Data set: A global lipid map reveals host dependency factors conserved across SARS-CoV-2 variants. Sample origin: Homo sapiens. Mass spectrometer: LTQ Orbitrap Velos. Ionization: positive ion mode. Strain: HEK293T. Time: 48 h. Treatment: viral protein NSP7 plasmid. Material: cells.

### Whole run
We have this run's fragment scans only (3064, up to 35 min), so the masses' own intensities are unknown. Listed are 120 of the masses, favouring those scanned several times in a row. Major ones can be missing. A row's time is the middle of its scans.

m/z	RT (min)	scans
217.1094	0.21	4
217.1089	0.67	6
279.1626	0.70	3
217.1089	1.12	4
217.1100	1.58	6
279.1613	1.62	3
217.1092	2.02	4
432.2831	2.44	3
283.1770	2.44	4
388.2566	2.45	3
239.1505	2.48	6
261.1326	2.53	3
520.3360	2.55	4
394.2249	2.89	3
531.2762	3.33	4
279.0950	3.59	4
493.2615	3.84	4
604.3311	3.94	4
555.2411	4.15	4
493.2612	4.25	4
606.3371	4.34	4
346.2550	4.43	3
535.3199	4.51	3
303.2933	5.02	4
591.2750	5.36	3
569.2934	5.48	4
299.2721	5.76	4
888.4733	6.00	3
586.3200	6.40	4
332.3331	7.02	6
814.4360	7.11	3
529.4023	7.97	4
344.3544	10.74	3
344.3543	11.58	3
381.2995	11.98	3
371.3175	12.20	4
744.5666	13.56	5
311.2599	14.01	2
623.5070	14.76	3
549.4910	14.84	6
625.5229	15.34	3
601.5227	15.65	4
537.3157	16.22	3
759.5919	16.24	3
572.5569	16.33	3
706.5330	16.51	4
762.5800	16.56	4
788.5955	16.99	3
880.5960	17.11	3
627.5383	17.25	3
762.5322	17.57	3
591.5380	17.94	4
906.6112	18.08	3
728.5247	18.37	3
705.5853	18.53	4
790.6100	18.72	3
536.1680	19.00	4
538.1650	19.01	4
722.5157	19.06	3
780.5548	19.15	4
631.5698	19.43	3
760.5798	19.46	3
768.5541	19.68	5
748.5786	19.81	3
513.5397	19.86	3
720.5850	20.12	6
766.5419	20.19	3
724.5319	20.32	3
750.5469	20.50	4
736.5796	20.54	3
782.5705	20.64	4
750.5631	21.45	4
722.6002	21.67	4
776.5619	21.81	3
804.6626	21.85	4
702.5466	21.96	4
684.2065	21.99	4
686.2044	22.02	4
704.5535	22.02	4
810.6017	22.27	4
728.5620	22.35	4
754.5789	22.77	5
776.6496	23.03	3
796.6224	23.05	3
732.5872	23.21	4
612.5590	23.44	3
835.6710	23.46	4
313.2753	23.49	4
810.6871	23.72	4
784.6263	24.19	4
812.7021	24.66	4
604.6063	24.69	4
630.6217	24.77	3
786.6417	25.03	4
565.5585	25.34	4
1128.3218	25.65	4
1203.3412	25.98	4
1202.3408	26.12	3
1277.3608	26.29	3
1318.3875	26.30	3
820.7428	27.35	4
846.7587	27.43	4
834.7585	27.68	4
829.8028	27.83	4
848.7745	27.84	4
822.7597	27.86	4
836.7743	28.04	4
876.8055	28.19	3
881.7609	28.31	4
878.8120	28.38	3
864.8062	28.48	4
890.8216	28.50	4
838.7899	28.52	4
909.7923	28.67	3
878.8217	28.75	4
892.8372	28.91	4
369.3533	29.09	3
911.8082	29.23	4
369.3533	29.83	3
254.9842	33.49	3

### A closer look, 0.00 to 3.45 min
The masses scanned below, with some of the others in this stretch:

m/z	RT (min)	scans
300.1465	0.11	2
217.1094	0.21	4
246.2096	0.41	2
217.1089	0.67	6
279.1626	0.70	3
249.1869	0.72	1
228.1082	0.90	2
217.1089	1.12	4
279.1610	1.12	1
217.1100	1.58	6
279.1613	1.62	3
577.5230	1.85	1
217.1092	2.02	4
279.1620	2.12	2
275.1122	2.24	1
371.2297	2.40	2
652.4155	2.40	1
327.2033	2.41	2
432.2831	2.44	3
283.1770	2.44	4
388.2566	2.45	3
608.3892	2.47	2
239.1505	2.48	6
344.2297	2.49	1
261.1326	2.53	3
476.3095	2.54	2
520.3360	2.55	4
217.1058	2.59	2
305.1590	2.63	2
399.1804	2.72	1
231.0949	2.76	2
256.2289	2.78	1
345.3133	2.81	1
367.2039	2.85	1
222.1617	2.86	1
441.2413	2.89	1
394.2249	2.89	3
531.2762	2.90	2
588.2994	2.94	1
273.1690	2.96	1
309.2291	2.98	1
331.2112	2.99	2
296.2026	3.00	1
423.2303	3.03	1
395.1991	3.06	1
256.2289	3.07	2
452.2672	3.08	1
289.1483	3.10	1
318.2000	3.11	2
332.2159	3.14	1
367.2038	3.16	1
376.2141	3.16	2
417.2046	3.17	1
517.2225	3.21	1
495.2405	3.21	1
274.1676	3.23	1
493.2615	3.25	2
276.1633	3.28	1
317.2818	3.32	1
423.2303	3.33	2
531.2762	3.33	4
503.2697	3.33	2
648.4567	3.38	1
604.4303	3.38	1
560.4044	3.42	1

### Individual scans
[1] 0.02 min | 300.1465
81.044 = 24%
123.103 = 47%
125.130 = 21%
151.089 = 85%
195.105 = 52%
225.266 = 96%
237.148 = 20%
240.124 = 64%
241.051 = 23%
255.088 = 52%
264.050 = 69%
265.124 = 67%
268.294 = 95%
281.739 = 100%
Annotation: Losses from the precursor: C2H7N to 255.088, C2H4O2 to 240.124. No formula scored well. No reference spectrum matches.

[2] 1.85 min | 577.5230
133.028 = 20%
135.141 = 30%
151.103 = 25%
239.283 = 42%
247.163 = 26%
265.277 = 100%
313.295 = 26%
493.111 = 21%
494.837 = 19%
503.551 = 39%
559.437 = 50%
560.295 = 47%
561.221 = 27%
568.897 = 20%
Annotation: Ion formula probably C37H69O4+. A better scan would help confirm this. Some main peaks are unassigned, so the spectrum may be mixed.

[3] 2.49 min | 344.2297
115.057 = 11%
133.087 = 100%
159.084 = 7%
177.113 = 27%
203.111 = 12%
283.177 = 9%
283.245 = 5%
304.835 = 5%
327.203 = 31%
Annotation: Likely heptaethylene glycol, OCCOCCOCCOCCOCCOCCOCCO (C14H30O8, [M+NH4]+). A better scan would help confirm this. Estimated probability 0.88.
Candidates for C14H30O8 [M+NH4]+, with the chance of each: heptaethylene glycol, OCCOCCOCCOCCOCCOCCOCCO 88%; something else 12%
Assigned peaks: 133.087: C6H13O3+ from *CCOCCOCCO; 177.113: C8H17O4+ from *CCOCCOCCOCCO; 283.177: C12H27O7+ from *OCCOCCOCCOCCOCCOCCO; 327.203: C14H31O8+ loss of NH3

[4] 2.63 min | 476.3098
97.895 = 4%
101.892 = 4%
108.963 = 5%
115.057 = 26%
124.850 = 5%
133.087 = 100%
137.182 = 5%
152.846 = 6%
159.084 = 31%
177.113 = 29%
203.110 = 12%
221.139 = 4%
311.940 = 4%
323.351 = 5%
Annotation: Likely decaethylene glycol, OCCOCCOCCOCCOCCOCCOCCOCCOCCOCCO (C20H42O11, [M+NH4]+). A better scan would help confirm this. Estimated probability 0.72.
Candidates for C20H42O11 [M+NH4]+, with the chance of each: decaethylene glycol, OCCOCCOCCOCCOCCOCCOCCOCCOCCOCCO 72%; something else 28%
Assigned peaks: 133.087: C6H13O3+ from *CCOCCOCCO; 177.113: C8H17O4+ from *CCOCCOCCOCCO; 221.139: C10H21O5+ from *CCOCCOCCOCCOCCO

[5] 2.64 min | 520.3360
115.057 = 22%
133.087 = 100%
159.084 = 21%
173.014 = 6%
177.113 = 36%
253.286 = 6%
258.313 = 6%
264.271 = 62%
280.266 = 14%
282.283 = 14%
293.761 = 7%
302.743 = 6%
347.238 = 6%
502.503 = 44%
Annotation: Ion formula C22H50NO12+; adduct and structure open. A better scan would help confirm this. Estimated probability 0.92.
Assigned peaks: 133.087: C6H13O3+; 177.113: C8H17O4+; 264.271: C18H34N+; 280.266: C18H34NO+

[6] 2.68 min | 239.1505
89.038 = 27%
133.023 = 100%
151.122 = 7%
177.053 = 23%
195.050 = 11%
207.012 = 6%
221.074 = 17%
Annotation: Ion formula C10H23O6+; adduct and structure open. A better scan would help confirm this. Some main peaks are unassigned, so the spectrum may be mixed.

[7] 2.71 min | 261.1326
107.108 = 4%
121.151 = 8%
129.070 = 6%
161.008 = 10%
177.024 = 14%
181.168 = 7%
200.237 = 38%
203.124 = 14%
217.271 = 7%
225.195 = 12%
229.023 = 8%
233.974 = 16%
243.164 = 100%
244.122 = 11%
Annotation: Ion formula probably C10H22NaO6+. A better scan would help confirm this. Some main peaks are unassigned, so the spectrum may be mixed.

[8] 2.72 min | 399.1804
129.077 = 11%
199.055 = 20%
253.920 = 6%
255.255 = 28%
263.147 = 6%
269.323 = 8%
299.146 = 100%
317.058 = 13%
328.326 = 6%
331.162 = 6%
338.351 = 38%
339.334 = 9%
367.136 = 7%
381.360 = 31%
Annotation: Ion formula probably C21H28NaO6+. A better scan would help confirm this. Some main peaks are unassigned, so the spectrum may be mixed.

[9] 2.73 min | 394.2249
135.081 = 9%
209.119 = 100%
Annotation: Tentatively Bisphenol A bis(2,3-dihydroxypropyl) ether, CC(C)(c1ccc(OCC(O)CO)cc1)c1ccc(OCC(O)CO)cc1 (C21H28O6, [M+NH4]+). Estimated probability 0.56. Likely class: Benzene and substituted derivatives. A better scan would help confirm this.
Candidates for C21H28O6 [M+NH4]+, with the chance of each: Bisphenol A bis(2,3-dihydroxypropyl) ether, CC(C)(c1ccc(OCC(O)CO)cc1)c1ccc(OCC(O)CO)cc1 56%; something else 44%
Assigned peaks: 135.081: C9H11O+; 209.119: C12H17O3+

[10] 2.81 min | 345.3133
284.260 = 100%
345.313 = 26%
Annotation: Ion formula probably C19H41N2O3+. Estimated probability 0.54.
Candidates for C19H40N2O3 [M+H]+, with the chance of each: C[N+](C)([O-])CCCNC(=O)CCCCCCCCCCCCCO (in silico) 13%; something else 87%
Assigned peaks: 284.260: C17H34NO2+ loss of C2H7NO; 345.313: C19H41N2O3+ (precursor)

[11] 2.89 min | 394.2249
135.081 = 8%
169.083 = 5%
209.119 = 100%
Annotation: Ion formula probably C21H32NO6+. Estimated probability 0.89. Likely class: Benzene and substituted derivatives.
Assigned peaks: 135.081: C9H11O+; 209.119: C12H17O3+

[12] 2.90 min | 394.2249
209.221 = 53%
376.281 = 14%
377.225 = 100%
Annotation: Ion formula probably C21H32NO6+. A better scan would help confirm this. Some main peaks are unassigned, so the spectrum may be mixed.

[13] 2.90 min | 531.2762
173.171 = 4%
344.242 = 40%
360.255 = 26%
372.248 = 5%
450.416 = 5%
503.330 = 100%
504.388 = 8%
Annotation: Ion formula C30H31N10+; adduct and structure open. A better scan would help confirm this. Some main peaks are unassigned, so the spectrum may be mixed.

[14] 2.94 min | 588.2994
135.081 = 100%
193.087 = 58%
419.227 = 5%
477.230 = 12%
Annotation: By mass alone: 135.081 C9H11O+. Tentative formulas, best first: C35H42NO7+, score 0.44. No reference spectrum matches.

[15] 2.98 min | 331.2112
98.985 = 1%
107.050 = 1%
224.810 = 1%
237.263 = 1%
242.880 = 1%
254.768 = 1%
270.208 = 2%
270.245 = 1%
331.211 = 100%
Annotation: Ion formula probably C15H32NaO6+. This ion alone may not settle the call.

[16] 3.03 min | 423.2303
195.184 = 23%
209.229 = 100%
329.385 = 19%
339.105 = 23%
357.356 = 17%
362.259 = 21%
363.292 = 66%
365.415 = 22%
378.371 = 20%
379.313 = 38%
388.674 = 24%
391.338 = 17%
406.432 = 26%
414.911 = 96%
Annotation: Ion formula probably C25H31N2O4+. Some main peaks are unassigned, so the spectrum may be mixed.

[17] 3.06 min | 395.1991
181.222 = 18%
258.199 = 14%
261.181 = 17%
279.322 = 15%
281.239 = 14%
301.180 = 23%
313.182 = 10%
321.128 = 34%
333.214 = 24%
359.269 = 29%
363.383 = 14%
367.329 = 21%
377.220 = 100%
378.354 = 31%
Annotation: Ion formula probably C23H27N2O4+. A better scan would help confirm this. Some main peaks are unassigned, so the spectrum may be mixed.

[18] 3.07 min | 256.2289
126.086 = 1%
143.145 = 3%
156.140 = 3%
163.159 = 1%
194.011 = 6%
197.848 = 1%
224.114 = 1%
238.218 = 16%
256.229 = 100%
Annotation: Ion formula probably C15H30NO2+. A better scan would help confirm this. Estimated probability 0.89.
Assigned peaks: 143.145: C9H19O+; 156.140: C9H18NO+; 238.218: C15H28NO+ loss of H2O; 256.229: C15H30NO2+ (precursor)

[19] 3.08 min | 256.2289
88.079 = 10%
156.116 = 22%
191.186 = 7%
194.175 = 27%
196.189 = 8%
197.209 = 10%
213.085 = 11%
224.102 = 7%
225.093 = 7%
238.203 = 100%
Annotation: Ion formula probably C15H30NO2+. A better scan would help confirm this. Some main peaks are unassigned, so the spectrum may be mixed.

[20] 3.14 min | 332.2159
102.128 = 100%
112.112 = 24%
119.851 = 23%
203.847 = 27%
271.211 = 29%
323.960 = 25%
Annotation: By mass alone: 112.112 C7H14N+, 102.128 C6H16N+. No formula scored well. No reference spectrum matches.

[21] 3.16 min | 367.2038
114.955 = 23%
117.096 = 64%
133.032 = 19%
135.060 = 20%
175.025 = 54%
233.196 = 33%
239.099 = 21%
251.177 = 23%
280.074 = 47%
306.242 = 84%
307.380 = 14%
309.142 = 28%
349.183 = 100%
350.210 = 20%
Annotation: Ion formula probably C22H27N2O3+. A better scan would help confirm this. Some main peaks are unassigned, so the spectrum may be mixed.

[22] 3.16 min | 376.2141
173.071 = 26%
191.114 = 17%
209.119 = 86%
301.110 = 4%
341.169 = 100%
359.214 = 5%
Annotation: Ion formula probably C21H30NO5+. Some main peaks are unassigned, so the spectrum may be mixed.

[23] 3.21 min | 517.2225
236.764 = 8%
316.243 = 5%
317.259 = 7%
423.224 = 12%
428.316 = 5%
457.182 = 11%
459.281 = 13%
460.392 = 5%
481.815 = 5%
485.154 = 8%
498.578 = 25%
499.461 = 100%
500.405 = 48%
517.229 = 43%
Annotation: Ion formula C29H34NaO7+; adduct and structure open. This ion alone may not settle the call. Some main peaks are unassigned, so the spectrum may be mixed.

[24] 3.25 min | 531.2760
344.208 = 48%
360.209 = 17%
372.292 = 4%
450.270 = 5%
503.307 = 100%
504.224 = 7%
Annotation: Ion formula C30H31N10+; adduct and structure open. A better scan would help confirm this. Some main peaks are unassigned, so the spectrum may be mixed.

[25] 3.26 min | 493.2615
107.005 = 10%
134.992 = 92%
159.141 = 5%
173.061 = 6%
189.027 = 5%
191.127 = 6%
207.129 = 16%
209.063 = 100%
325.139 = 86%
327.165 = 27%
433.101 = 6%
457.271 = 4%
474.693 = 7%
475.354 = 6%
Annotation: Ion formula C30H37O6+; adduct and structure open. A better scan would help confirm this. Some main peaks are unassigned, so the spectrum may be mixed.

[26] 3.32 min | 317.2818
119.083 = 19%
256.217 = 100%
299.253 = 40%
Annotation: Ion formula C17H37N2O3+; adduct and structure open. A better scan would help confirm this. Some main peaks are unassigned, so the spectrum may be mixed.

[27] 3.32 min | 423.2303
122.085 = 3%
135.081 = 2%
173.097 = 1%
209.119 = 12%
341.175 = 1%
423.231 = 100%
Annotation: Ion formula probably C25H31N2O4+. Estimated probability 0.89.
Assigned peaks: 122.085: C7H10N2+•; 135.081: C9H11O+; 173.097: C12H13O+; 209.119: C12H17O3+; 423.231: C25H31N2O4+ (precursor)

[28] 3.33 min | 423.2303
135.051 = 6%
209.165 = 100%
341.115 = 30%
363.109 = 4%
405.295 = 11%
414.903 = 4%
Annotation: Ion formula probably C25H31N2O4+. A better scan would help confirm this.

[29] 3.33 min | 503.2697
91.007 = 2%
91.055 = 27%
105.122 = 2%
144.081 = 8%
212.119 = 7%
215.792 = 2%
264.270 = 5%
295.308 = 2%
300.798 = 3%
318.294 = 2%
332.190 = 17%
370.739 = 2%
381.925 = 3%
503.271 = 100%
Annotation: By mass alone: 144.081 C10H10N+, 91.055 C7H7+. No formula scored well. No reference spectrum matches.

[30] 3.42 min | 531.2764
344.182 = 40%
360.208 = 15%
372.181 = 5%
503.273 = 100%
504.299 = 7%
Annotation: Ion formula C30H31N10+; adduct and structure open. A better scan would help confirm this. Some main peaks are unassigned, so the spectrum may be mixed.

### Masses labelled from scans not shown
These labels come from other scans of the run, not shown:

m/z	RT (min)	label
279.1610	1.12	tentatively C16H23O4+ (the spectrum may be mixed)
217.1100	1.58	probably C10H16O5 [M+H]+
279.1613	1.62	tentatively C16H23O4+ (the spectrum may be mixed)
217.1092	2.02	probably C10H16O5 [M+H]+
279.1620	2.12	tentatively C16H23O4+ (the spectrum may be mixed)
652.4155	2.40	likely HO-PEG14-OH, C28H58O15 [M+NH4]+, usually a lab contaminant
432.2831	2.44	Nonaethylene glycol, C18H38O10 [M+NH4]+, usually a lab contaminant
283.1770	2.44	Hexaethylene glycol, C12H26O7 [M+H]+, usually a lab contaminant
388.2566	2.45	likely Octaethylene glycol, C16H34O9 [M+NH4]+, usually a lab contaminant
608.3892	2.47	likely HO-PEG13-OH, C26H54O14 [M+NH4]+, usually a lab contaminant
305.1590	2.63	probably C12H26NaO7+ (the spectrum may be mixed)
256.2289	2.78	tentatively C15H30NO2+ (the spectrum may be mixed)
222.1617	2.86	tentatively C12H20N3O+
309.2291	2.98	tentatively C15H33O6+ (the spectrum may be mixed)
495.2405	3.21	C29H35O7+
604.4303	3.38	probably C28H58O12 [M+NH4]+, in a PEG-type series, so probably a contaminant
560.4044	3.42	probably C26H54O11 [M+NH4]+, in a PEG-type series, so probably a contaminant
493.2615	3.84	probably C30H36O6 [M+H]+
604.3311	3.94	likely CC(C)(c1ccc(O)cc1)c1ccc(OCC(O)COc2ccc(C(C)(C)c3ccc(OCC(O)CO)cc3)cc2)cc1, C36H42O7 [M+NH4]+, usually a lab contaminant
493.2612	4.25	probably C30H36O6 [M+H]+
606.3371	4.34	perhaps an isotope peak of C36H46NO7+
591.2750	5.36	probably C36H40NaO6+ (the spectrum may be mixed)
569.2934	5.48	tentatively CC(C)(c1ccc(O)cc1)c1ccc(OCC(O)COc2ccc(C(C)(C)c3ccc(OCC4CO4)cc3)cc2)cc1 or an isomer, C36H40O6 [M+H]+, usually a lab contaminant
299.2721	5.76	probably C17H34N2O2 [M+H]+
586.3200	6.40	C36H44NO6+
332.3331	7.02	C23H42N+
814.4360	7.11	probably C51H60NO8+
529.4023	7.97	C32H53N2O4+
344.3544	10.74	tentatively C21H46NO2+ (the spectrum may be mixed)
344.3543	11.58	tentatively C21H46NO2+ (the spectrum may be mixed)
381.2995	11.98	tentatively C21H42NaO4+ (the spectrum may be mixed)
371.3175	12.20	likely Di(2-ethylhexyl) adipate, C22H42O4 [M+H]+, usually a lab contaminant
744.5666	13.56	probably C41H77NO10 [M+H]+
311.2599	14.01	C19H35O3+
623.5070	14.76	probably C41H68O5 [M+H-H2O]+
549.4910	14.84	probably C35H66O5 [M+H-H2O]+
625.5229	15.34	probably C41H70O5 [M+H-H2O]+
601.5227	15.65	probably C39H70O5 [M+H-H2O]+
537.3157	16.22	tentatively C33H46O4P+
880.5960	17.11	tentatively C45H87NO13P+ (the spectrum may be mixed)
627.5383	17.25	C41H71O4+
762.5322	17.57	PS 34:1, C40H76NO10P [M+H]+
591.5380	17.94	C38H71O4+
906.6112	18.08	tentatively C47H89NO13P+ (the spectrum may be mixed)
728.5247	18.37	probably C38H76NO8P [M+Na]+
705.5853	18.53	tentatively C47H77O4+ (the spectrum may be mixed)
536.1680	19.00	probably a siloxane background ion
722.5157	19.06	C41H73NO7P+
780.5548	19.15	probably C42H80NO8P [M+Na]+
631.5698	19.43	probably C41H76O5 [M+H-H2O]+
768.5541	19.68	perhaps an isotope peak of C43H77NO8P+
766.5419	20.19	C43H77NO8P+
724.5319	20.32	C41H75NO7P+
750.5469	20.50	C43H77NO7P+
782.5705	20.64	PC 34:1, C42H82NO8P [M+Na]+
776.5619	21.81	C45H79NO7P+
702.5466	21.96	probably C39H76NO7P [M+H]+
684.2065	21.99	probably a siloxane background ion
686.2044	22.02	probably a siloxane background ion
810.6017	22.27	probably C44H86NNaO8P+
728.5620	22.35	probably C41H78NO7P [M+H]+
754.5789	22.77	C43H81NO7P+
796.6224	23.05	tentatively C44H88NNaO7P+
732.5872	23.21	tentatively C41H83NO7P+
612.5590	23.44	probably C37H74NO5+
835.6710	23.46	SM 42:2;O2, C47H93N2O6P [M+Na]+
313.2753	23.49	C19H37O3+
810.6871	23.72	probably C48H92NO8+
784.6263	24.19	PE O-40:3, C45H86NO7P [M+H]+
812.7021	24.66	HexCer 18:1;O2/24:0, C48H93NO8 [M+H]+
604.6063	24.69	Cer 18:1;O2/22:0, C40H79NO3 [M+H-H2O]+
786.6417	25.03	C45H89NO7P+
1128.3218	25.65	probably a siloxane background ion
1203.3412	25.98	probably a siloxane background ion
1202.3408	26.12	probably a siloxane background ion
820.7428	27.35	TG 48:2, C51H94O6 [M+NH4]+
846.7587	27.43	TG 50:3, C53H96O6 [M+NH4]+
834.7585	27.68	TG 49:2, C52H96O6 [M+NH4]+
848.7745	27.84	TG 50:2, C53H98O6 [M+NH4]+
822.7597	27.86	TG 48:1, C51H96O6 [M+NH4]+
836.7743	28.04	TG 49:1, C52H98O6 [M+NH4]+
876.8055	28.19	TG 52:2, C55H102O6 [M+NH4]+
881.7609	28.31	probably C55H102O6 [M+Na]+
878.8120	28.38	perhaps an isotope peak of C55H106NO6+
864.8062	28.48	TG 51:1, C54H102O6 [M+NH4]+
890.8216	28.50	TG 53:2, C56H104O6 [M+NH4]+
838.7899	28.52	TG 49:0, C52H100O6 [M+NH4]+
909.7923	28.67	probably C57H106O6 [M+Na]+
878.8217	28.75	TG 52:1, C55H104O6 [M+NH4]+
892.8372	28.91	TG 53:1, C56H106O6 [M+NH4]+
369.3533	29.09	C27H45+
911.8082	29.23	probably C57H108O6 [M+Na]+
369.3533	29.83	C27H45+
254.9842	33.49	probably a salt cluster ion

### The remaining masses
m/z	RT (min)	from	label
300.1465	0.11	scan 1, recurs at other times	unknown (perhaps background, or a peak's tail)
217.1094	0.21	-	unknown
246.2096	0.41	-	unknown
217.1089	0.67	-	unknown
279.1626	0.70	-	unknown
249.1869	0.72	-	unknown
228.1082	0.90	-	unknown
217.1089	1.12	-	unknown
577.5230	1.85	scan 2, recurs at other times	tentatively C37H69O4+ (the spectrum may be mixed) (perhaps background, or a peak's tail)
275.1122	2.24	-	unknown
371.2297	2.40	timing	probably [M+H]+ of the molecule that gives 388.2566 (likely Octaethylene glycol), usually a lab contaminant
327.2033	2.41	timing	probably [M+H]+ of the molecule that gives 344.2297 (likely heptaethylene glycol), usually a lab contaminant
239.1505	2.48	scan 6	probably C10H23O6+ (the spectrum may be mixed)
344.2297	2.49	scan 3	likely heptaethylene glycol, C14H30O8 [M+NH4]+, usually a lab contaminant
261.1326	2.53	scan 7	tentatively C10H22NaO6+ (the spectrum may be mixed)
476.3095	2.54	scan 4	likely decaethylene glycol, C20H42O11 [M+NH4]+, usually a lab contaminant
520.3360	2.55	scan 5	probably C22H50NO12+, in a PEG-type series, so probably a contaminant
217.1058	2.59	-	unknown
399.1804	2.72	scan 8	tentatively C21H28NaO6+ (the spectrum may be mixed)
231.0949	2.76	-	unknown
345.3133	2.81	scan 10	tentatively C19H41N2O3+
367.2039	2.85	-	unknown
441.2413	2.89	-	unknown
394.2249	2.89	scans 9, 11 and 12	tentatively Bisphenol A bis(2,3-dihydroxypropyl) ether, C21H28O6 [M+NH4]+, usually a lab contaminant
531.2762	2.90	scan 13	probably C30H31N10+ (the spectrum may be mixed)
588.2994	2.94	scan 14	unknown
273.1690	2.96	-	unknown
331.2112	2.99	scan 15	tentatively C15H32NaO6+
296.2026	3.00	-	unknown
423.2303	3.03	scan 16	tentatively C25H31N2O4+ (the spectrum may be mixed)
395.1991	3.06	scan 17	tentatively C23H27N2O4+ (the spectrum may be mixed)
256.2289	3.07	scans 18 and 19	tentatively C15H30NO2+
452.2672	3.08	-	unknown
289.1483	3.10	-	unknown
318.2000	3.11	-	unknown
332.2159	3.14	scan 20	unknown
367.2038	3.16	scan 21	tentatively C22H27N2O3+ (the spectrum may be mixed)
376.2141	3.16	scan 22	tentatively C21H30NO5+ (the spectrum may be mixed)
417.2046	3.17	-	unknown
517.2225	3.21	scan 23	probably C29H34NaO7+ (the spectrum may be mixed)
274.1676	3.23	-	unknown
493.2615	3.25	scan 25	probably C30H37O6+ (the spectrum may be mixed)
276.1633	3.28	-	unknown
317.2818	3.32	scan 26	probably C17H37N2O3+ (the spectrum may be mixed)
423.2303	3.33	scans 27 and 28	tentatively C25H31N2O4+
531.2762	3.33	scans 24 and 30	probably C30H31N10+ (the spectrum may be mixed)
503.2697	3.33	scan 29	unknown
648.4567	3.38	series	likely an ethoxylated polymer, one of a series 44.026 Da apart in neutral mass
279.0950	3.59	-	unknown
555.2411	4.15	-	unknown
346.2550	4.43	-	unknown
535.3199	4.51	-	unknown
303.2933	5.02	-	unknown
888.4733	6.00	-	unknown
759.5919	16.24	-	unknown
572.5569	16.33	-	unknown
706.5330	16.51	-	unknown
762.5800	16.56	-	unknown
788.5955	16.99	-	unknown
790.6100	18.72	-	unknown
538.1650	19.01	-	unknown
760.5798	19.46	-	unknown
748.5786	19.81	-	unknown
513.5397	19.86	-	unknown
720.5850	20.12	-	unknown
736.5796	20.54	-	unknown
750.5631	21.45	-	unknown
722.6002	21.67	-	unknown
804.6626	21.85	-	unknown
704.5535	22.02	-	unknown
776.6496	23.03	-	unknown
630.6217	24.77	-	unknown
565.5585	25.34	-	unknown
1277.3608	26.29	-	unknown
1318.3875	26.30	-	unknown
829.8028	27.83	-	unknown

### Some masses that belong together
- At 2.45 min, 2 masses probably come from one molecule, likely Octaethylene glycol (C16H34O9), usually a lab contaminant: 388.2566 [M+NH4]+ and 371.2297 [M+H]+.
- At 2.49 min, 2 masses probably come from one molecule, likely heptaethylene glycol (C14H30O8), usually a lab contaminant: 344.2297 [M+NH4]+ and 327.2033 [M+H]+.